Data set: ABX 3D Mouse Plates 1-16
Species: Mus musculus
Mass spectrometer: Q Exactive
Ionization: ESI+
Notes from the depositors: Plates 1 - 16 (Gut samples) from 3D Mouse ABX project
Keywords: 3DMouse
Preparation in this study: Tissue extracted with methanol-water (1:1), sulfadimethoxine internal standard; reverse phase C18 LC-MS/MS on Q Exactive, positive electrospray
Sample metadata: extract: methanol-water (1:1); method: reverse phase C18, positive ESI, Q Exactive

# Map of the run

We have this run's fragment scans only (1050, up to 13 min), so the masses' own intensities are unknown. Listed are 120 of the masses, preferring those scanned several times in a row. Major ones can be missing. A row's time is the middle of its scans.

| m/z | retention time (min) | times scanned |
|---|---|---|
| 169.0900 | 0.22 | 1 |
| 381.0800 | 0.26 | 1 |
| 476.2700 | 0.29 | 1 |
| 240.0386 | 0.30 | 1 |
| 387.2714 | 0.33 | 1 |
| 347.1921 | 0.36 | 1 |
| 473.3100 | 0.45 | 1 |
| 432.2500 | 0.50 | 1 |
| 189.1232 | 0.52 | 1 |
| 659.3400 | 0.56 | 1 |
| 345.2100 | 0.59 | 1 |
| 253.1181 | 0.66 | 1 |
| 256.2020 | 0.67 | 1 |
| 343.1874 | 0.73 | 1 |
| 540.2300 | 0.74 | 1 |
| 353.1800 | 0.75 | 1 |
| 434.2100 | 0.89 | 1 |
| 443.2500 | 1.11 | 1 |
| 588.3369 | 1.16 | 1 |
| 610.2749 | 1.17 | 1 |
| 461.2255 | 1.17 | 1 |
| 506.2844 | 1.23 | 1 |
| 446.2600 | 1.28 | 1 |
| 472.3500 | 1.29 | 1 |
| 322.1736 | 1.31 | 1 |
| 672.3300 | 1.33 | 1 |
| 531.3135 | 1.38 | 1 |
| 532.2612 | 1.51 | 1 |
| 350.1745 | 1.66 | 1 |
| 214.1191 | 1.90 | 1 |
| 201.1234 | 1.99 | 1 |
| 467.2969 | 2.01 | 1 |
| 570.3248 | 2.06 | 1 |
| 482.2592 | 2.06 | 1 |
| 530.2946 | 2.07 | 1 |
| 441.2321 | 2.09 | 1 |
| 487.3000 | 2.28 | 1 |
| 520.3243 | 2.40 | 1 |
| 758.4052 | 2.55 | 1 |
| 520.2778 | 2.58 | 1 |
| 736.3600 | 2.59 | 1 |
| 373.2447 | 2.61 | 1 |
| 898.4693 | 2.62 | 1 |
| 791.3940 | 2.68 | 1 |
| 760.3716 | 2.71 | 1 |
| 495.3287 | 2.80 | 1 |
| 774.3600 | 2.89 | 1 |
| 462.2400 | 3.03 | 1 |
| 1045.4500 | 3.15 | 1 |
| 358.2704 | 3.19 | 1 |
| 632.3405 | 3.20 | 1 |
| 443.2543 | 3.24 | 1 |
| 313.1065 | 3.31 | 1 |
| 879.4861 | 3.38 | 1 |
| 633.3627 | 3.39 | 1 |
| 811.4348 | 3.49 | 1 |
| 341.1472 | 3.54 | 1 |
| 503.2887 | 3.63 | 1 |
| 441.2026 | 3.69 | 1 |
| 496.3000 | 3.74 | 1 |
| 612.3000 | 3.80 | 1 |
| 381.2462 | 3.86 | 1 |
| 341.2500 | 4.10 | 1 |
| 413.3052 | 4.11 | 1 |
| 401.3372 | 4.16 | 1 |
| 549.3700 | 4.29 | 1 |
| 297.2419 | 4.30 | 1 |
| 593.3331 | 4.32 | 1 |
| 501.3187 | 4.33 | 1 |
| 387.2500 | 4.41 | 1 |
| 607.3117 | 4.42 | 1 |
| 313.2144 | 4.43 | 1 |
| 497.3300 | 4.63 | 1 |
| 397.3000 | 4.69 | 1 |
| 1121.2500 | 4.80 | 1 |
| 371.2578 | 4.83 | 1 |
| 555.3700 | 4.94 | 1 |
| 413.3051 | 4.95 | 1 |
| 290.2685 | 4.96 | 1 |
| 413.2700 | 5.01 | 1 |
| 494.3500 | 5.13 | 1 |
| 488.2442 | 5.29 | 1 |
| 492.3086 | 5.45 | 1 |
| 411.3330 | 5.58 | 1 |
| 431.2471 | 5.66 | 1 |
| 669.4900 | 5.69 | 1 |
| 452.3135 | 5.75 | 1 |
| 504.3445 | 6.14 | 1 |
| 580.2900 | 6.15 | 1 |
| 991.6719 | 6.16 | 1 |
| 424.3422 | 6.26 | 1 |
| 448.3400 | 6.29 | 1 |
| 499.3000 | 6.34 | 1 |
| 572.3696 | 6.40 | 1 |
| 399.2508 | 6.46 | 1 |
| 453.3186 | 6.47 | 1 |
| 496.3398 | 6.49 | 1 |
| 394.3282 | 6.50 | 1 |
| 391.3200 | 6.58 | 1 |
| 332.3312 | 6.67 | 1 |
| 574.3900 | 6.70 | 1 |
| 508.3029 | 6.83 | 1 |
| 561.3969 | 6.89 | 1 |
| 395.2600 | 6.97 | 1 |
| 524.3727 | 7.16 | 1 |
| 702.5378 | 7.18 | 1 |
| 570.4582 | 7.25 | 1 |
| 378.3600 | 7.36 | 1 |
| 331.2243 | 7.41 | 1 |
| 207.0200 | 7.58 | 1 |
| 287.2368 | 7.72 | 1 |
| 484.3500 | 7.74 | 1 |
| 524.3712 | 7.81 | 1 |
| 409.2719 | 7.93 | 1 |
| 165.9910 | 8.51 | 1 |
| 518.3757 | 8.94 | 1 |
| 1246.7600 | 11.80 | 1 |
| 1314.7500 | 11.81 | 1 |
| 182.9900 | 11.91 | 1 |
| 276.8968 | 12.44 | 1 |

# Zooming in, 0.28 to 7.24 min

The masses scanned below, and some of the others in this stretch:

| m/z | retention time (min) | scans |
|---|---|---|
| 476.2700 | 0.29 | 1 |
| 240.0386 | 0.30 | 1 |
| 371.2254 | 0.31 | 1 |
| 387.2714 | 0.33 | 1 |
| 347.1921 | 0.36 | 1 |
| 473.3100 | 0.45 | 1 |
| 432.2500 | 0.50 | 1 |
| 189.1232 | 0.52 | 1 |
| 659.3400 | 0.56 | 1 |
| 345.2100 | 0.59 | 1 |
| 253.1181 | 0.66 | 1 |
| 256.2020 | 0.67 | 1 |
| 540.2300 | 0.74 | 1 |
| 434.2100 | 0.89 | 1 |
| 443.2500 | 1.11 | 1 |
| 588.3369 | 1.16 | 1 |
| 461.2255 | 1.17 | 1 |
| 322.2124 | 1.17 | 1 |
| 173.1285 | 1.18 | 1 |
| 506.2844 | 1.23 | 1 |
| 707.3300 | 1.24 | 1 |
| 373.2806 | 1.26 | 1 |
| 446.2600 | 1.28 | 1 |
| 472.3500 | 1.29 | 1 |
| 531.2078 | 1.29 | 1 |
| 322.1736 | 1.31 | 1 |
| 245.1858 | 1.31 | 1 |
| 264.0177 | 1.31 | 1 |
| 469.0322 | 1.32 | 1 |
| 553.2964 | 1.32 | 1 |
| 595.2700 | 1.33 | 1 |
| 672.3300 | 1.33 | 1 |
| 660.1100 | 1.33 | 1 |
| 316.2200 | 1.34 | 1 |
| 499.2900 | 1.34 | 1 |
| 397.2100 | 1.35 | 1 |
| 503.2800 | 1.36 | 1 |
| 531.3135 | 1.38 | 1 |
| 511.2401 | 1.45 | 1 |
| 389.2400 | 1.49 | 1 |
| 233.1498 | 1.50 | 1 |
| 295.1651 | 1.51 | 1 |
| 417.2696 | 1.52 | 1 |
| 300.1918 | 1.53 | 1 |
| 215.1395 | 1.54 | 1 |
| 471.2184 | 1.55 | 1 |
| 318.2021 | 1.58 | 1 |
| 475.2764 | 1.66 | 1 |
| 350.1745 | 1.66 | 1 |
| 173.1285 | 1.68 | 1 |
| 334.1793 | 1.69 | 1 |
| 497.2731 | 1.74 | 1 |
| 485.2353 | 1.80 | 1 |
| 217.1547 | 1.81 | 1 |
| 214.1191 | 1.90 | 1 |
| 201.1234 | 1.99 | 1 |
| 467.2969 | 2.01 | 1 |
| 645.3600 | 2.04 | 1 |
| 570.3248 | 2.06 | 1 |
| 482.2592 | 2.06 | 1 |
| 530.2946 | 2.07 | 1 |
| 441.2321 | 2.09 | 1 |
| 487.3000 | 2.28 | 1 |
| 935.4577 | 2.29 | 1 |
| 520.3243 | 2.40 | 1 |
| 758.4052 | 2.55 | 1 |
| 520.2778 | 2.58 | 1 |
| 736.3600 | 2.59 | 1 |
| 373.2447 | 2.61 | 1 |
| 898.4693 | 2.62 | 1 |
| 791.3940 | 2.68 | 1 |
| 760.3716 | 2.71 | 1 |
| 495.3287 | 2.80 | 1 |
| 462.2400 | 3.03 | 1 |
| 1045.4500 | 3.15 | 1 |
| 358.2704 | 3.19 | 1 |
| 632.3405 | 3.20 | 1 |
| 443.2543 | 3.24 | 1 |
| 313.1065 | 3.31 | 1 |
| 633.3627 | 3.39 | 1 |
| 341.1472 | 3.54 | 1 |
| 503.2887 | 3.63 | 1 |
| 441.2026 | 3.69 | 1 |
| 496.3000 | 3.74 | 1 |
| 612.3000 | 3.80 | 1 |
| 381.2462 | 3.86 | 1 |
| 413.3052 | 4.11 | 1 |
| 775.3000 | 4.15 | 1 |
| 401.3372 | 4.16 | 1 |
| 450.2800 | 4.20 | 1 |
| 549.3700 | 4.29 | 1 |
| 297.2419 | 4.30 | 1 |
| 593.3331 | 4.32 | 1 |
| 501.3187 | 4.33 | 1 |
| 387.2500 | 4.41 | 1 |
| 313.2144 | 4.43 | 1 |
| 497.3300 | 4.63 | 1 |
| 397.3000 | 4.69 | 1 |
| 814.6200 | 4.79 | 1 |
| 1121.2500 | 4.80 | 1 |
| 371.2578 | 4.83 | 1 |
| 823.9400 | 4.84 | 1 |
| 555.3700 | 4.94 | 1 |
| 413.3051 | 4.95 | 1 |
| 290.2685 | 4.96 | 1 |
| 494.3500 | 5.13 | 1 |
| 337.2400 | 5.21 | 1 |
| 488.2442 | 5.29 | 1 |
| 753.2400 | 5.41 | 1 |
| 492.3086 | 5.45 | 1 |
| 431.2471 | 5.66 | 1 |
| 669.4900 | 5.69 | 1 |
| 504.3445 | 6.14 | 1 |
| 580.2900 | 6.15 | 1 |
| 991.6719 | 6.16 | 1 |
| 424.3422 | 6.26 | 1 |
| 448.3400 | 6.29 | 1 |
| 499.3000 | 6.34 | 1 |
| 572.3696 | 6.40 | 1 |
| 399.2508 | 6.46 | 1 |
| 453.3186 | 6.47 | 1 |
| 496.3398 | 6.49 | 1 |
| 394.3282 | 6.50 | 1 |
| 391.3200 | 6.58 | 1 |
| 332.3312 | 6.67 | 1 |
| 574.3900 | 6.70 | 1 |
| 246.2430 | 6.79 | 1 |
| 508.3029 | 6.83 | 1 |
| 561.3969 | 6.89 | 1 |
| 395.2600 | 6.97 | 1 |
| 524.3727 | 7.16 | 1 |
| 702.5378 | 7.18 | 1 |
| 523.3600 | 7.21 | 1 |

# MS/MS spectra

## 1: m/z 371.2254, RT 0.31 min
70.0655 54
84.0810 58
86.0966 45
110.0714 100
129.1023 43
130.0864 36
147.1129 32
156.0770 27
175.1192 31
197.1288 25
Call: Fragments with one fitting formula: 156.0770 C6H10N3O2+, 147.1129 C6H15N2O2+, 130.0864 C6H12NO2+, 129.1023 C6H13N2O+, 110.0714 C5H8N3+, 86.0966 C5H12N+, 84.0810 C5H10N+, 70.0655 C4H8N+. No formula scored well. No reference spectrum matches.

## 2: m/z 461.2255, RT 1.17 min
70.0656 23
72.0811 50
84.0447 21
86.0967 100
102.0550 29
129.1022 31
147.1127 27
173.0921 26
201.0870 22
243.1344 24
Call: C19H33N4O9+; most likely C19H32N4O9 as [M+H]+. No structure assigned. Likely class: Polypeptides.
Annotated peaks: 70.0656 C4H8N+; 72.0811 C4H10N+; 84.0447 C4H6NO+; 86.0967 C5H12N+; 102.0550 C4H8NO2+; 129.1022 C6H13N2O+; 147.1127 C6H15N2O2+; 173.0921 C7H13N2O3+; 201.0870 C8H13N2O4+; 243.1344 C11H19N2O4+

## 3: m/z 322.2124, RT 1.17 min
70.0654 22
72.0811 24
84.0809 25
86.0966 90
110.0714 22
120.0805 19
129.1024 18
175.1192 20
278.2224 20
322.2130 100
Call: Best ion formula, uncertain: C17H28N3O3+.
Annotated peaks: 70.0654 C4H8N+; 72.0811 C4H10N+; 84.0809 C5H10N+; 86.0966 C5H12N+; 110.0714 C5H8N3+; 120.0805 C8H10N+; 129.1024 C6H13N2O+; 278.2224 C16H28N3O+ (CO2 lost); 322.2130 C17H28N3O3+ precursor

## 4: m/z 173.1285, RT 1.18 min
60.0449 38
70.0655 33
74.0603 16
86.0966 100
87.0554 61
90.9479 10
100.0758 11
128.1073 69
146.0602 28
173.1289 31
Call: Composition C8H17N2O2+; not identified further. Likely class: Carboxylic acids and derivatives.
Annotated peaks: 60.0449 C2H6NO+; 70.0655 C4H8N+; 74.0603 C3H8NO+ (C5H9NO lost); 86.0966 C5H12N+ (C3H5NO2 lost); 87.0554 C3H7N2O+ (C5H10O lost); 100.0758 C5H10NO+ (C3H7NO lost); 128.1073 C7H14NO+ (CH3NO lost); 173.1289 C8H17N2O2+ precursor

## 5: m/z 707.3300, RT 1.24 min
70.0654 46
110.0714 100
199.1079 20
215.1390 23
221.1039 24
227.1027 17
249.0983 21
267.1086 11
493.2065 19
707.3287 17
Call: Fragments with one fitting formula: 110.0714 C5H8N3+, 70.0654 C4H8N+. No formula scored well. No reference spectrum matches.

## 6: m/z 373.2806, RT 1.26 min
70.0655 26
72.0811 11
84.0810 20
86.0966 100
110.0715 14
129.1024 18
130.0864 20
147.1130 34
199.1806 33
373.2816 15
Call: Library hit: isoleucylisoleucyllysine; C18H36N4O4; [M+H]+; CCC(C)C(N)C(=O)NC(C(=O)NC(CCCCN)C(=O)O)C(C)CC. Stereochemistry is not determined. (Organic Polymers / Polypeptides).
Annotated peaks: 70.0655 C4H8N+; 72.0811 C4H10N+; 84.0810 C5H10N+; 86.0966 C5H12N+; 110.0715 C5H8N3+; 129.1024 C6H13N2O+; 130.0864 C6H12NO2+; 147.1130 C6H15N2O2+; 199.1806 C11H23N2O+; 373.2816 C18H37N4O4+ precursor

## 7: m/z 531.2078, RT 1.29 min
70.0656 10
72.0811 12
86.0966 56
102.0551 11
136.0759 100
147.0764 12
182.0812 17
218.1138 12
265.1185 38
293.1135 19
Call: C25H31N4O9+; most likely C25H30N4O9 as [M+H]+. No structure assigned.
Annotated peaks: 70.0656 C4H8N+; 72.0811 C4H10N+; 86.0966 C5H12N+; 102.0551 C4H8NO2+; 136.0759 C8H10NO+; 147.0764 C5H11N2O3+; 182.0812 C9H12NO3+; 218.1138 C8H16N3O4+; 265.1185 C13H17N2O4+; 293.1135 C14H17N2O5+
Structure candidates for C25H30N4O9 [M+H]+, most likely first: 0.21 NC(Cc1ccc(O)cc1)C(=O)NC(CCC(=O)O)C(=O)NCC(=O)NC(Cc1ccc(O)cc1)C(=O)O (in silico); 0.79 something else

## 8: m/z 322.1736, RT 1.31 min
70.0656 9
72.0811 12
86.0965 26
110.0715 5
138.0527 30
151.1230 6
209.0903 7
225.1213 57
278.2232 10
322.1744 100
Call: C14H25N3NaO4+; most likely C14H25N3O4 as [M+Na]+. No structure assigned.
Annotated peaks: 70.0656 C4H8N+; 72.0811 C4H10N+; 86.0965 C5H12N+; 110.0715 C5H8N3+; 138.0527 C5H9NNaO2+; 151.1230 C9H15N2+; 209.0903 C8H14N2NaO3+; 225.1213 C9H18N2NaO3+ (C5H7NO lost); 322.1744 C14H25N3NaO4+ precursor
Structure candidates for C14H25N3O4 [M+Na]+, most likely first: 0.22 Leu-Ala-Pro, CC(C)CC(N)C(=O)NC(C)C(=O)N1CCCC1C(=O)O; 0.10 Ile-Ala-Pro, CCC(C)C(N)C(=O)NC(C)C(=O)N1CCCC1C(=O)O; 0.68 something else

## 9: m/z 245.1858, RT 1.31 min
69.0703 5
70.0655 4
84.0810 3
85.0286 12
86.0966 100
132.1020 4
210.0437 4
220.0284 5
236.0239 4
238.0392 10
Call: [M+H]+ of C12H24N2O3; a weak lead is Leucylleucine, CC(C)CC(N)C(=O)NC(CC(C)C)C(=O)O or something close to it. Likely class: Carboxylic acids and derivatives.
Annotated peaks: 69.0703 C5H9+; 70.0655 C4H8N+; 85.0286 C4H5O2+; 86.0966 C5H12N+

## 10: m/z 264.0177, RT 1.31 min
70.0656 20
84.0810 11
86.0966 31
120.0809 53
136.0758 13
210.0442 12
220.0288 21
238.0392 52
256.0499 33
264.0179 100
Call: Losses from the precursor: CO2 to 220.0288. Fragments with one fitting formula: 70.0656 C4H8N+. No formula scored well. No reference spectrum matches.

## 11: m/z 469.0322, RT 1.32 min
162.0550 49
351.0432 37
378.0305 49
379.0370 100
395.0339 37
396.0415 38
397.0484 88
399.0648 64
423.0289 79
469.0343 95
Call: Losses from the precursor: CH2O2 to 423.0289, C2H2O3 to 395.0339. No formula scored well. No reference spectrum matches.

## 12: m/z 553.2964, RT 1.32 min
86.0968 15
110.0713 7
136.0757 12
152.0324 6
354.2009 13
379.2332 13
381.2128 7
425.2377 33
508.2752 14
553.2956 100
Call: C23H42N6NaO8+; most likely C23H42N6O8 as [M+Na]+. No structure assigned. Likely class: Carboxylic acids and derivatives.
Annotated peaks: 86.0968 C5H12N+; 110.0713 C5H8N3+; 136.0757 C8H10NO+; 152.0324 C5H7NNaO3+; 354.2009 C15H29N3NaO5+; 508.2752 C22H39N5NaO7+ (CH3NO lost); 553.2956 C23H42N6NaO8+ precursor

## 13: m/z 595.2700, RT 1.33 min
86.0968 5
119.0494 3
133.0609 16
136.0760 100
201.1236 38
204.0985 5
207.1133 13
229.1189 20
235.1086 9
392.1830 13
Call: C26H39N6O10+; most likely C26H38N6O10 as [M+H]+. No structure assigned. Likely class: Polypeptides.
Annotated peaks: 86.0968 C5H12N+; 133.0609 C4H9N2O3+; 136.0760 C8H10NO+; 201.1236 C9H17N2O3+; 204.0985 C7H14N3O4+; 207.1133 C11H15N2O2+; 235.1086 C12H15N2O3+; 392.1830 C19H26N3O6+
Structure candidates for C26H38N6O10 [M+H]+, most likely first: 0.12 CC(C)CC(NC(=O)C(N)CC(=O)O)C(=O)NC(Cc1ccc(O)cc1)C(=O)NC(C)C(=O)NC(CC(N)=O)C(=O)O (in silico); 0.88 something else

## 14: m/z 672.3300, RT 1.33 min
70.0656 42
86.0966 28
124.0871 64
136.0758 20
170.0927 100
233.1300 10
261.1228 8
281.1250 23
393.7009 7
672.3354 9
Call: Fragments with one fitting formula: 136.0758 C8H10NO+, 124.0871 C6H10N3+, 86.0966 C5H12N+, 70.0656 C4H8N+. No formula scored well. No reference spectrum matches.

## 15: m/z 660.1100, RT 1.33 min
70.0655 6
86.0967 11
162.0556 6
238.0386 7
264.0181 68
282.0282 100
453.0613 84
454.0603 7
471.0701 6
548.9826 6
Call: Fragments with one fitting formula: 86.0967 C5H12N+, 70.0655 C4H8N+. No formula scored well. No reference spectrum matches.

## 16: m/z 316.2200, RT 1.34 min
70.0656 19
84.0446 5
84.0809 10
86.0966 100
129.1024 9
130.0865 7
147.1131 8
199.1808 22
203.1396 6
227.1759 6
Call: Fragments with one fitting formula: 147.1131 C6H15N2O2+, 86.0966 C5H12N+, 84.0809 C5H10N+, 84.0446 C4H6NO+, 70.0656 C4H8N+. No formula scored well. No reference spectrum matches.

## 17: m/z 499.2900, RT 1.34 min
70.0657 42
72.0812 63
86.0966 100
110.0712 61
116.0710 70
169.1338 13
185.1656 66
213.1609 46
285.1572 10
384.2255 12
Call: Fragments with one fitting formula: 169.1338 C9H17N2O+, 116.0710 C5H10NO2+, 110.0712 C5H8N3+, 86.0966 C5H12N+, 72.0812 C4H10N+, 70.0657 C4H8N+. No formula scored well. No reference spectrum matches.

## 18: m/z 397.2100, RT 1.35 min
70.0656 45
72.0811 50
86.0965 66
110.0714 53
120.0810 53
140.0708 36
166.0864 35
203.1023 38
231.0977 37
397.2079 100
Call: Best ion formula, uncertain: C18H29N4O6+. Another ion of the same compound would help confirm this.
Annotated peaks: 70.0656 C4H8N+; 72.0811 C4H10N+; 86.0965 C5H12N+; 110.0714 C5H8N3+; 120.0810 C8H10N+; 140.0708 C7H10NO2+; 166.0864 C9H12NO2+; 203.1023 C8H15N2O4+; 231.0977 C9H15N2O5+; 397.2079 C18H29N4O6+ precursor

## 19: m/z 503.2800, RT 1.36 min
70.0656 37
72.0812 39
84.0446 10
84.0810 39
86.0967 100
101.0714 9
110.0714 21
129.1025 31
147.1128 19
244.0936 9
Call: Fragments with one fitting formula: 147.1128 C6H15N2O2+, 129.1025 C6H13N2O+, 110.0714 C5H8N3+, 101.0714 C4H9N2O+, 86.0967 C5H12N+, 84.0810 C5H10N+, 84.0446 C4H6NO+, 72.0812 C4H10N+, 70.0656 C4H8N+. No formula scored well. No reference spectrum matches.

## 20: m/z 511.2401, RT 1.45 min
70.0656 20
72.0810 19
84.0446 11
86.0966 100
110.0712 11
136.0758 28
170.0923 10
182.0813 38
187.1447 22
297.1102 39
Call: C23H35N4O9+; most likely C23H34N4O9 as [M+H]+. No structure assigned. Likely class: Polypeptides.
Annotated peaks: 70.0656 C4H8N+; 72.0810 C4H10N+; 84.0446 C4H6NO+; 86.0966 C5H12N+; 110.0712 C5H8N3+; 136.0758 C8H10NO+; 170.0923 C7H12N3O2+; 182.0813 C9H12NO3+; 187.1447 C9H19N2O2+
Structure candidates for C23H34N4O9 [M+H]+, most likely first: 0.14 CC(C)CC(N)C(=O)NC(C(=O)NC(CC(=O)O)C(=O)NC(Cc1ccc(O)cc1)C(=O)O)C(C)O (in silico); 0.05 CCC(C)C(N)C(=O)NC(C(=O)NC(CC(=O)O)C(=O)NC(Cc1ccc(O)cc1)C(=O)O)C(C)O (in silico); 0.81 something else

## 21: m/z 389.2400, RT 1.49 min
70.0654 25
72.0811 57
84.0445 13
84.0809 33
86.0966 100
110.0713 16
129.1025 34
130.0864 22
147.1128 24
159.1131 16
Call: C17H33N4O6+; most likely C17H32N4O6 as [M+H]+. No structure assigned. Likely class: Polypeptides.
Annotated peaks: 70.0654 C4H8N+; 72.0811 C4H10N+; 84.0445 C4H6NO+; 84.0809 C5H10N+; 86.0966 C5H12N+; 110.0713 C5H8N3+; 129.1025 C6H13N2O+; 130.0864 C6H12NO2+; 147.1128 C6H15N2O2+; 159.1131 C7H15N2O2+

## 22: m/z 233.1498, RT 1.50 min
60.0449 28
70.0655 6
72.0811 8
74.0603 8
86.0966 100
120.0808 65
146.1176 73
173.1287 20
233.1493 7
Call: C10H21N2O4+; most likely C10H20N2O4 as [M+H]+. No structure assigned. Likely class: Carboxylic acids and derivatives.
Annotated peaks: 60.0449 C2H6NO+; 70.0655 C4H8N+; 72.0811 C4H10N+; 74.0603 C3H8NO+; 86.0966 C5H12N+; 120.0808 C8H10N+; 146.1176 C7H16NO2+ (C3H5NO2 lost); 173.1287 C8H17N2O2+ (C2H4O2 lost); 233.1493 C10H21N2O4+ precursor
Structure candidates for C10H20N2O4 [M+H]+, most likely first: 0.12 CCC(C)C(NC(=O)C(N)CO)C(=O)OC (in silico); 0.88 something else

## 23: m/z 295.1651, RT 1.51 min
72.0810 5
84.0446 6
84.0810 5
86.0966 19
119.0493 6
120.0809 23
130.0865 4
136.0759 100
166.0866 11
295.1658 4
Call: [M+H]+ of H-Tyr-Leu-OH (C15H22N2O4); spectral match. c1cc(CC(N)C(=O)NC(CC(C)C)C(=O)O)ccc1O Isomers are not excluded. Belongs to Organic acids and derivatives > Carboxylic acids and derivatives.
Annotated peaks: 72.0810 C4H10N+; 84.0446 C4H6NO+; 84.0810 C5H10N+; 86.0966 C5H12N+; 119.0493 C8H7O+; 120.0809 C8H10N+; 130.0865 C6H12NO2+; 136.0759 C8H10NO+; 166.0866 C9H12NO2+; 295.1658 C15H23N2O4+ precursor

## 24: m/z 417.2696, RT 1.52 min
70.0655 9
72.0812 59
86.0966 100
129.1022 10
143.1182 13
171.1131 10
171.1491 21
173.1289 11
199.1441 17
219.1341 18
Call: C19H37N4O6+; most likely C19H36N4O6 as [M+H]+. No structure assigned. Likely class: Polypeptides.
Annotated peaks: 70.0655 C4H8N+; 72.0812 C4H10N+; 86.0966 C5H12N+; 129.1022 C6H13N2O+; 143.1182 C7H15N2O+; 171.1131 C8H15N2O2+; 171.1491 C9H19N2O+; 173.1289 C8H17N2O2+; 199.1441 C10H19N2O2+; 219.1341 C9H19N2O4+
Structure candidates for C19H36N4O6 [M+H]+, most likely first: 0.08 CCC(C)C(NC(=O)C(NC(=O)C(N)C(C)C)C(C)C)C(=O)NC(CO)C(=O)O (in silico); 0.03 CC(C)CC(NC(=O)C(NC(=O)C(N)C(C)C)C(C)C)C(=O)NC(CO)C(=O)O (in silico); 0.89 something else

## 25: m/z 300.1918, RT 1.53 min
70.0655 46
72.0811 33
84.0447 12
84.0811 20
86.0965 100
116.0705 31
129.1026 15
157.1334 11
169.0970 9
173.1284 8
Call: C14H26N3O4+; most likely C14H25N3O4 as [M+H]+. No structure assigned. Likely class: Carboxylic acids and derivatives.
Annotated peaks: 70.0655 C4H8N+; 72.0811 C4H10N+; 84.0447 C4H6NO+; 84.0811 C5H10N+; 86.0965 C5H12N+; 116.0705 C5H10NO2+; 129.1026 C6H13N2O+; 157.1334 C8H17N2O+; 169.0970 C8H13N2O2+; 173.1284 C8H17N2O2+
Structure candidates for C14H25N3O4 [M+H]+, most likely first: 0.18 Ala-Ile-Pro, CCC(C)C(NC(=O)C(C)N)C(=O)N1CCCC1C(=O)O; 0.07 Ile-Ala-Pro, CCC(C)C(N)C(=O)NC(C)C(=O)N1CCCC1C(=O)O; 0.06 Leu-Ala-Pro, CC(C)CC(N)C(=O)NC(C)C(=O)N1CCCC1C(=O)O; 0.69 something else

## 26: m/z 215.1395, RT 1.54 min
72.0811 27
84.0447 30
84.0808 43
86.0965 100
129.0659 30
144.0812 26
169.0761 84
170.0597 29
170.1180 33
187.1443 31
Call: Composition C10H19N2O3+; not identified further.
Annotated peaks: 72.0811 C4H10N+; 84.0447 C4H6NO+; 84.0808 C5H10N+; 86.0965 C5H12N+; 129.0659 C5H9N2O2+ (C5H10O lost); 144.0812 C10H10N+; 170.1180 C9H16NO2+ (CH3NO lost); 187.1443 C9H19N2O2+ (CO lost)

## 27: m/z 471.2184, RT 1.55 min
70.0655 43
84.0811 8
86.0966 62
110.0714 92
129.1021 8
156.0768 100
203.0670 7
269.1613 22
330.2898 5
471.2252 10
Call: C19H31N6O8+; most likely C19H30N6O8 as [M+H]+. No structure assigned. Likely class: Polypeptides.
Annotated peaks: 70.0655 C4H8N+; 84.0811 C5H10N+; 86.0966 C5H12N+; 110.0714 C5H8N3+; 129.1021 C6H13N2O+; 156.0768 C6H10N3O2+; 269.1613 C12H21N4O3+; 471.2252 C19H31N6O8+ precursor
Structure candidates for C19H30N6O8 [M+H]+, most likely first: 0.05 CC(C)CC(NC(=O)C(CC(=O)O)NC(=O)C(N)CO)C(=O)NC(Cc1cnc[nH]1)C(=O)O (in silico); 0.05 CCC(C)C(NC(=O)C(CC(=O)O)NC(=O)C(N)CO)C(=O)NC(Cc1cnc[nH]1)C(=O)O (in silico); 0.90 something else

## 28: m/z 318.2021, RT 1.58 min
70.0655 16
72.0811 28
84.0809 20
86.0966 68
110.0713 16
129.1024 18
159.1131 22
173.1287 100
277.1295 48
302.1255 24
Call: C14H28N3O5+; most likely C14H27N3O5 as [M+H]+. No structure assigned. Likely class: Carboxylic acids and derivatives.
Annotated peaks: 70.0655 C4H8N+; 72.0811 C4H10N+; 84.0809 C5H10N+; 86.0966 C5H12N+; 110.0713 C5H8N3+; 129.1024 C6H13N2O+; 159.1131 C7H15N2O2+; 173.1287 C8H17N2O2+
Structure candidates for C14H27N3O5 [M+H]+, most likely first: 0.07 Ser-Leu-Val, CC(C)CC(NC(=O)C(N)CO)C(=O)NC(C(=O)O)C(C)C; 0.04 Ser-Ile-Val, CCC(C)C(NC(=O)C(N)CO)C(=O)NC(C(=O)O)C(C)C; 0.03 Leu-Ser-Val, CC(C)CC(N)C(=O)NC(CO)C(=O)NC(C(=O)O)C(C)C; 0.86 something else

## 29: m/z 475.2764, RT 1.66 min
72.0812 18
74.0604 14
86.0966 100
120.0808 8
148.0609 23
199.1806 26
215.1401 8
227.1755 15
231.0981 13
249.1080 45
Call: C21H39N4O8+; most likely C21H38N4O8 as [M+H]+. No structure assigned.
Annotated peaks: 72.0812 C4H10N+; 74.0604 C3H8NO+; 86.0966 C5H12N+; 120.0808 C8H10N+; 148.0609 C5H10NO4+; 199.1806 C11H23N2O+; 215.1401 C10H19N2O3+; 227.1755 C12H23N2O2+; 231.0981 C9H15N2O5+; 249.1080 C9H17N2O6+
Structure candidates for C21H38N4O8 [M+H]+, most likely first: 0.14 CCC(C)C(N)C(=O)NC(CC(C)C)C(=O)NC(C(=O)NC(CCC(=O)O)C(=O)O)C(C)O; 0.08 CCC(C)C(N)C(=O)NC(C(=O)NC(C(=O)NC(CCC(=O)O)C(=O)O)C(C)O)C(C)CC (in silico); 0.03 CCC(C)C(NC(=O)C(N)CC(C)C)C(=O)NC(C(=O)NC(CCC(=O)O)C(=O)O)C(C)O (in silico); 0.75 something else

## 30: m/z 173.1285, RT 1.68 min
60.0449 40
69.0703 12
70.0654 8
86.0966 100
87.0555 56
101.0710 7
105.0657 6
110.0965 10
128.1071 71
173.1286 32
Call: Composition C8H17N2O2+; not identified further. Likely class: Carboxylic acids and derivatives.
Annotated peaks: 60.0449 C2H6NO+; 69.0703 C5H9+; 70.0654 C4H8N+; 86.0966 C5H12N+ (C3H5NO2 lost); 87.0555 C3H7N2O+ (C5H10O lost); 101.0710 C4H9N2O+ (C4H8O lost); 105.0657 C3H9N2O2+ (C5H8 lost); 110.0965 C7H12N+ (CH5NO2 lost); 128.1071 C7H14NO+ (CH3NO lost); 173.1286 C8H17N2O2+ precursor

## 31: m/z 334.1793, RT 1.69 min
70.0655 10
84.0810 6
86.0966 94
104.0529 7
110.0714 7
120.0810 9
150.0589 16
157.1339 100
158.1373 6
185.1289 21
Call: C14H28N3O4S+; most likely C14H27N3O4S as [M+H]+. No structure assigned.
Annotated peaks: 70.0655 C4H8N+; 84.0810 C5H10N+; 86.0966 C5H12N+; 104.0529 C4H10NS+; 110.0714 C5H8N3+; 120.0810 C8H10N+; 150.0589 C5H12NO2S+; 157.1339 C8H17N2O+; 185.1289 C9H17N2O2+

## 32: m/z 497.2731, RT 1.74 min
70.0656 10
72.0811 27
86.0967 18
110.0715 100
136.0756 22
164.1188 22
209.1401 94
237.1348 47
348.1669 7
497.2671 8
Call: C22H37N6O7+; most likely C22H36N6O7 as [M+H]+. No structure assigned. Likely class: Polypeptides.
Annotated peaks: 70.0656 C4H8N+; 72.0811 C4H10N+; 86.0967 C5H12N+; 110.0715 C5H8N3+; 136.0756 C8H10NO+; 164.1188 C9H14N3+; 209.1401 C10H17N4O+; 237.1348 C11H17N4O2+; 348.1669 C16H22N5O4+; 497.2671 C22H37N6O7+ precursor
Structure candidates for C22H36N6O7 [M+H]+, most likely first: 0.09 CCC(C)C(NC(=O)C(CCC(=O)O)NC(=O)C(NC(=O)C(N)Cc1cnc[nH]1)C(C)C)C(=O)O (in silico); 0.06 CC(C)CC(NC(=O)C(CCC(=O)O)NC(=O)C(NC(=O)C(N)Cc1cnc[nH]1)C(C)C)C(=O)O (in silico); 0.85 something else

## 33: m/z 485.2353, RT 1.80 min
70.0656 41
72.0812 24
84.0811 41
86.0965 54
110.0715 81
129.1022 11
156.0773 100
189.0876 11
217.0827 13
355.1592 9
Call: C20H33N6O8+; most likely C20H32N6O8 as [M+H]+. No structure assigned. Likely class: Polypeptides.
Annotated peaks: 70.0656 C4H8N+; 72.0812 C4H10N+; 84.0811 C5H10N+; 86.0965 C5H12N+; 110.0715 C5H8N3+; 129.1022 C6H13N2O+; 156.0773 C6H10N3O2+; 355.1592 C10H23N6O8+
Structure candidates for C20H32N6O8 [M+H]+, most likely first: 0.09 CC(C)CC(NC(=O)C(CCC(=O)O)NC(=O)C(N)CO)C(=O)NC(Cc1cnc[nH]1)C(=O)O (in silico); 0.08 CCC(C)C(NC(=O)C(CCC(=O)O)NC(=O)C(N)CO)C(=O)NC(Cc1cnc[nH]1)C(=O)O (in silico); 0.83 something else

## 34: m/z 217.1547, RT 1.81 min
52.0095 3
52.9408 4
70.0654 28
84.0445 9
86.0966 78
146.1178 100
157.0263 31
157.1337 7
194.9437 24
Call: C10H21N2O3+; most likely C10H20N2O3 as [M+H]+. No structure assigned. Likely class: Carboxylic acids and derivatives.
Annotated peaks: 70.0654 C4H8N+; 84.0445 C4H6NO+; 86.0966 C5H12N+; 146.1178 C7H16NO2+ (C3H5NO lost); 157.1337 C8H17N2O+ (C2H4O2 lost)

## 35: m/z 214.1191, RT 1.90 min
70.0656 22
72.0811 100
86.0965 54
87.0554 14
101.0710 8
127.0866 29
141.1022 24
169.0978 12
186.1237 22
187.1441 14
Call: Composition C9H16N3O3+; not identified further. Likely class: Carboxylic acids and derivatives.
Annotated peaks: 70.0656 C4H8N+; 72.0811 C4H10N+; 86.0965 C5H12N+; 87.0554 C3H7N2O+; 101.0710 C4H9N2O+; 127.0866 C6H11N2O+ (C3H5NO2 lost); 141.1022 C7H13N2O+ (C2H3NO2 lost); 169.0978 C8H13N2O2+ (CH3NO lost); 186.1237 C8H16N3O2+ (CO lost)
Structure candidates, most likely first: 0.14 Asn-Val, CC(C)C(NC(=O)C(N)CC(N)=O)C(=O)O as [M+H-H2O]+; 0.07 2-[(2S,5S)-3,6-dioxo-5-propan-2-ylpiperazin-2-yl]acetamide, CC(C)C1NC(=O)C(CC(N)=O)NC1=O as [M+H]+ (in silico); 0.79 something else

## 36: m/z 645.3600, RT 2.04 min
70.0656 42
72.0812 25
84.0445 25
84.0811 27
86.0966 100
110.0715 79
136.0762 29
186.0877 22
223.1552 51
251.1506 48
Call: Fragments with one fitting formula: 136.0762 C8H10NO+, 110.0715 C5H8N3+, 86.0966 C5H12N+, 84.0811 C5H10N+, 84.0445 C4H6NO+, 72.0812 C4H10N+, 70.0656 C4H8N+. No formula scored well. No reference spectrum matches.

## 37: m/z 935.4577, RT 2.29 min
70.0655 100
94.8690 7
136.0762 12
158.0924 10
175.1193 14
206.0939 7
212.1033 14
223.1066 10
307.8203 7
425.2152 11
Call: Fragments with one fitting formula: 158.0924 C6H12N3O2+, 136.0762 C8H10NO+, 70.0655 C4H8N+. No formula scored well. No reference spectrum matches.

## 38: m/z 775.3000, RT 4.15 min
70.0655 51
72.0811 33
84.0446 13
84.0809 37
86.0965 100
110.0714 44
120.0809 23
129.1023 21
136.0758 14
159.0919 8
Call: Fragments with one fitting formula: 159.0919 C10H11N2+, 136.0758 C8H10NO+, 129.1023 C6H13N2O+, 120.0809 C8H10N+, 110.0714 C5H8N3+, 86.0965 C5H12N+, 84.0809 C5H10N+, 84.0446 C4H6NO+, 72.0811 C4H10N+, 70.0655 C4H8N+. No formula scored well. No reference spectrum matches.

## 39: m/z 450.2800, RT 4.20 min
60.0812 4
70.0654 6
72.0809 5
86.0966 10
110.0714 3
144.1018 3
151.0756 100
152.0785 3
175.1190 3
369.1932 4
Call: Fragments with one fitting formula: 86.0966 C5H12N+, 72.0809 C4H10N+, 70.0654 C4H8N+. No formula scored well. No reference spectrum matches.

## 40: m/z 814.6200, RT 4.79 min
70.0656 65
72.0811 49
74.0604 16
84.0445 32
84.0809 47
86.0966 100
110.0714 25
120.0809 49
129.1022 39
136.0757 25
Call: Fragments with one fitting formula: 120.0809 C8H10N+, 110.0714 C5H8N3+, 86.0966 C5H12N+, 84.0809 C5H10N+, 84.0445 C4H6NO+, 74.0604 C3H8NO+, 72.0811 C4H10N+, 70.0656 C4H8N+. No formula scored well. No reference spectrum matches.

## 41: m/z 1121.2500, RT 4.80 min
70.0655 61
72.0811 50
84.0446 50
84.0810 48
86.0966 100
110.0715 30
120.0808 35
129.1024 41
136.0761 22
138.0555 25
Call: Fragments with one fitting formula: 138.0555 C7H8NO2+, 136.0761 C8H10NO+, 129.1024 C6H13N2O+, 120.0808 C8H10N+, 110.0715 C5H8N3+, 86.0966 C5H12N+, 84.0810 C5H10N+, 84.0446 C4H6NO+, 72.0811 C4H10N+, 70.0655 C4H8N+. No formula scored well. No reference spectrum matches.

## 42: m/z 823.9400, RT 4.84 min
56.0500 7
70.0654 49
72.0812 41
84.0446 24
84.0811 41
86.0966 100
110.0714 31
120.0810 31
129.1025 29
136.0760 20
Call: Fragments with one fitting formula: 136.0760 C8H10NO+, 129.1025 C6H13N2O+, 120.0810 C8H10N+, 110.0714 C5H8N3+, 86.0966 C5H12N+, 84.0811 C5H10N+, 84.0446 C4H6NO+, 72.0812 C4H10N+, 70.0654 C4H8N+, 56.0500 C3H6N+. No formula scored well. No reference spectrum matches.

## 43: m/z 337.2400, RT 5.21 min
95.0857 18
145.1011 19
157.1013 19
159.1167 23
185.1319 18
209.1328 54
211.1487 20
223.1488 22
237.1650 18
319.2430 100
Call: Fragments with one fitting formula: 159.1167 C12H15+, 145.1011 C11H13+, 95.0857 C7H11+. No formula scored well. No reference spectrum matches.

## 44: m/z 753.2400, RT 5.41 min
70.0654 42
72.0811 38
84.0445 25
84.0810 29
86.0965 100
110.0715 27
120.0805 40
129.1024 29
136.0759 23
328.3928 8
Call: Fragments with one fitting formula: 136.0759 C8H10NO+, 129.1024 C6H13N2O+, 120.0805 C8H10N+, 110.0715 C5H8N3+, 86.0965 C5H12N+, 84.0810 C5H10N+, 84.0445 C4H6NO+, 72.0811 C4H10N+, 70.0654 C4H8N+. No formula scored well. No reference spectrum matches.

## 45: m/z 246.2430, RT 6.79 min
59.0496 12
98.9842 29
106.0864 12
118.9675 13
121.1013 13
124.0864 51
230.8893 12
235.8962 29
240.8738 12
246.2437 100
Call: Best ion formula, uncertain: C14H32NO2+. Another ion of the same compound would help confirm this.

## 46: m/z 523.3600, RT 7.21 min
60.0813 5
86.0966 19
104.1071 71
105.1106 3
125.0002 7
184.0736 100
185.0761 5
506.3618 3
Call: Composition C26H53NO7P+; not identified further. Likely class: Glycerophospholipids. What was isolated is the M+1 isotope of that ion.

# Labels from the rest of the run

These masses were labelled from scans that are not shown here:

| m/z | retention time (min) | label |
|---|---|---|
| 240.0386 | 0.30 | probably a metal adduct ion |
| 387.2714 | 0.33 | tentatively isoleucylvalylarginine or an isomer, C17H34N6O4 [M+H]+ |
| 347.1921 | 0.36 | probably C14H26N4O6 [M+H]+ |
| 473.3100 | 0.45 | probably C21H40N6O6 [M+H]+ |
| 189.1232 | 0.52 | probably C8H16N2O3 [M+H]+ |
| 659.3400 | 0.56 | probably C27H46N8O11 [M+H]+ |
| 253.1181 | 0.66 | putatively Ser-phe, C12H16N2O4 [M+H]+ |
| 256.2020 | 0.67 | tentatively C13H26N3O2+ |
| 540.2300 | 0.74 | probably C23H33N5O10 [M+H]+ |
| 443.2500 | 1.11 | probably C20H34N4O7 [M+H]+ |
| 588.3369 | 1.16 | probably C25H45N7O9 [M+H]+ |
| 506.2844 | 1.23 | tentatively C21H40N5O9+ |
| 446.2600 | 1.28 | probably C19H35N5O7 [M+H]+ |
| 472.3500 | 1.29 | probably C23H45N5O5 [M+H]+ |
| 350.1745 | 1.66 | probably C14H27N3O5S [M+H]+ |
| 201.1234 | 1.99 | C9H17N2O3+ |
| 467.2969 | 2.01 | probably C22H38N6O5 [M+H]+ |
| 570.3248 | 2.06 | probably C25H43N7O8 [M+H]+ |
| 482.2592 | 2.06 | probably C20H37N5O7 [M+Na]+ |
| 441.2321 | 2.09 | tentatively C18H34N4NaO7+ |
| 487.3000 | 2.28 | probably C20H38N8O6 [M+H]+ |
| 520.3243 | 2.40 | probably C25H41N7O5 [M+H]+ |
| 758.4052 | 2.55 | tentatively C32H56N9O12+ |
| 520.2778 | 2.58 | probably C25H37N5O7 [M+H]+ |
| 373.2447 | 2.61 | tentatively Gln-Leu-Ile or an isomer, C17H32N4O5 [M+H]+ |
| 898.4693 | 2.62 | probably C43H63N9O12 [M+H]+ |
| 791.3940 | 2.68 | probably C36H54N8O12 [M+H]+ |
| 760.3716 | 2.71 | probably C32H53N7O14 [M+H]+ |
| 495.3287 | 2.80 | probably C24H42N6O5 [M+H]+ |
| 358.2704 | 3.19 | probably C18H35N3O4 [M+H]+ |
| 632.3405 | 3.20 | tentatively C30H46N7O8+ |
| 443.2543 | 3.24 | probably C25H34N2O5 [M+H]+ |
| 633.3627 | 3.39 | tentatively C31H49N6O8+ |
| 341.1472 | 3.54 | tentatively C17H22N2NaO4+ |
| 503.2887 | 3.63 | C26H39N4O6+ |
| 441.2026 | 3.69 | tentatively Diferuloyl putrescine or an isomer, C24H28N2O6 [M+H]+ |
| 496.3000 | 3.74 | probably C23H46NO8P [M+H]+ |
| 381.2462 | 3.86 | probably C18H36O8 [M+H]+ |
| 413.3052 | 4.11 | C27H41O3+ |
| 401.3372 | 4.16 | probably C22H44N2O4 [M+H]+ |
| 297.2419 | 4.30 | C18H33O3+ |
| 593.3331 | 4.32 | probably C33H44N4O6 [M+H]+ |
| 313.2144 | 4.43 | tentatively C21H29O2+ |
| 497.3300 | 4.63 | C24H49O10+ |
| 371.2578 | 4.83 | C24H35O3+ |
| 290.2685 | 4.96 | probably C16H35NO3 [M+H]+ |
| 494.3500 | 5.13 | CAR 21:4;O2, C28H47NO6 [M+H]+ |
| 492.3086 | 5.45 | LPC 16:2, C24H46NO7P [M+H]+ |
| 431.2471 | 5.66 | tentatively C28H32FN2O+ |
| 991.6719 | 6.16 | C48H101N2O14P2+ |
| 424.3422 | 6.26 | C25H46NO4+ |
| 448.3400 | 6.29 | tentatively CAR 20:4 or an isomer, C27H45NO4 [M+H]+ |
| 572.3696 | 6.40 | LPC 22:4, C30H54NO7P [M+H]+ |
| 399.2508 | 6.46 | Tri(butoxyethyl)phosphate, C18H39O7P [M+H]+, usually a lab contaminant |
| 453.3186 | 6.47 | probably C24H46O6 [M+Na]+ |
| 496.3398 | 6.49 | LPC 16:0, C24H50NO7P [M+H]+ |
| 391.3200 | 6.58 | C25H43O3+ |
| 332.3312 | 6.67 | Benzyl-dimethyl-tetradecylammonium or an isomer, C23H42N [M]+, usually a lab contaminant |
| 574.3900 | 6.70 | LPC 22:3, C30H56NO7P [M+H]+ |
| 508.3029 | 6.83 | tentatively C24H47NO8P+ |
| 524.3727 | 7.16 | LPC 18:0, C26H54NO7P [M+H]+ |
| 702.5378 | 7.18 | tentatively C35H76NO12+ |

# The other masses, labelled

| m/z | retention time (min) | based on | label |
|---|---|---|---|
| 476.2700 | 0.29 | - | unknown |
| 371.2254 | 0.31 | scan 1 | unknown |
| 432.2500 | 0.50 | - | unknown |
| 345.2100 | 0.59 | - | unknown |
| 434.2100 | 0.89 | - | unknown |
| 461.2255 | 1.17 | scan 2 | probably C19H32N4O9 [M+H]+ |
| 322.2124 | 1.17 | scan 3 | tentatively C17H28N3O3+ |
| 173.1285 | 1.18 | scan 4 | C8H17N2O2+ |
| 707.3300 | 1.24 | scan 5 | unknown |
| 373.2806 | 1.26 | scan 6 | putatively isoleucylisoleucyllysine or an isomer, C18H36N4O4 [M+H]+ |
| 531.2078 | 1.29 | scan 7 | probably C25H30N4O9 [M+H]+ |
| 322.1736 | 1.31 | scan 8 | probably C14H25N3O4 [M+Na]+ |
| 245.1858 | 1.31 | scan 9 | tentatively Leucylleucine or an isomer, C12H24N2O3 [M+H]+ |
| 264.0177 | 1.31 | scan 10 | unknown |
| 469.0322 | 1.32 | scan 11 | unknown |
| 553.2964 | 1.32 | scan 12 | probably C23H42N6O8 [M+Na]+ |
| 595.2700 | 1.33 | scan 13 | probably C26H38N6O10 [M+H]+ |
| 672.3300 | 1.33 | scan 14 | unknown |
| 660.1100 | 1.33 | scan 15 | unknown |
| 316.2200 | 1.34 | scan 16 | unknown |
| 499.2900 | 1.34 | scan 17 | unknown |
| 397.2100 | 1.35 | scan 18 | tentatively C18H29N4O6+ |
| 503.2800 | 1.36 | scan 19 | unknown |
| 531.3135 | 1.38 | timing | probably [M+H]+ of the molecule that gives 553.2964 (C23H42N6O8) |
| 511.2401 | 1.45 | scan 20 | probably C23H34N4O9 [M+H]+ |
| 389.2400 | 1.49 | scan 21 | probably C17H32N4O6 [M+H]+ |
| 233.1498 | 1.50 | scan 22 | probably C10H20N2O4 [M+H]+ |
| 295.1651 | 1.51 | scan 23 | putatively H-Tyr-Leu-OH or an isomer, C15H22N2O4 [M+H]+ |
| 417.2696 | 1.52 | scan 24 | probably C19H36N4O6 [M+H]+ |
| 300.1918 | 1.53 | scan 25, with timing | probably [M+H-H2O]+ of the molecule that gives 318.2021 (C14H27N3O5) |
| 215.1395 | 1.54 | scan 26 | C10H19N2O3+ |
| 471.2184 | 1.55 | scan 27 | probably C19H30N6O8 [M+H]+ |
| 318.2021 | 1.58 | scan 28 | probably C14H27N3O5 [M+H]+ |
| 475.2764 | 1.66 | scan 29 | probably C21H38N4O8 [M+H]+ |
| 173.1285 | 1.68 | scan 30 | C8H17N2O2+ |
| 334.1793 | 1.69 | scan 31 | probably C14H27N3O4S [M+H]+ |
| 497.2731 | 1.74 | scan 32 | probably C22H36N6O7 [M+H]+ |
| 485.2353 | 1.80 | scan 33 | probably C20H32N6O8 [M+H]+ |
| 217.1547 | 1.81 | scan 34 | probably C10H20N2O3 [M+H]+ |
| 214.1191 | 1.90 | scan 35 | C9H16N3O3+ |
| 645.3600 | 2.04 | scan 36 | unknown |
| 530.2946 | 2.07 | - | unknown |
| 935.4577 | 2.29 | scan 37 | unknown |
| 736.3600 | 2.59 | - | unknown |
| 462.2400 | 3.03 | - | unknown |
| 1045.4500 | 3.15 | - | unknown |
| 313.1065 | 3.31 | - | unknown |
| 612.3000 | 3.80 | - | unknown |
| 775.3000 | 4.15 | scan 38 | unknown |
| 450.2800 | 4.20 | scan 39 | unknown |
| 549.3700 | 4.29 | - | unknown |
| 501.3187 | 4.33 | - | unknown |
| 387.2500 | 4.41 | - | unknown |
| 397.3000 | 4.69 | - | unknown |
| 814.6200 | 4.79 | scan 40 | unknown |
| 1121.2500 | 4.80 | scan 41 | unknown |
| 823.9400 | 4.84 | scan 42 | unknown |
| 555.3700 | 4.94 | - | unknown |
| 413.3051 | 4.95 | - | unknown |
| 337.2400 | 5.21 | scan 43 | unknown |
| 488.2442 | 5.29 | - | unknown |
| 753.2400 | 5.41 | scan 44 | unknown |
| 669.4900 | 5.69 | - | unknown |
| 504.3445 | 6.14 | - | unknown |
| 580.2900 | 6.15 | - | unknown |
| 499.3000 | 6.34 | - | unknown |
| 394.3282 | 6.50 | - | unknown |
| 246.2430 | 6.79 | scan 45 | tentatively C14H32NO2+ |
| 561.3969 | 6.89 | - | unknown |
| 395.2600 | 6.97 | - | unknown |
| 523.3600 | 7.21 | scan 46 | perhaps an isotope peak of C26H53NO7P+ |

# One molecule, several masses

- At 1.32 min, 2 masses probably come from one molecule, C23H42N6O8: 553.2964 [M+Na]+ and 531.3135 [M+H]+.
- At 1.58 min, 2 masses probably come from one molecule, C14H27N3O5: 318.2021 [M+H]+ and 300.1918 [M+H-H2O]+.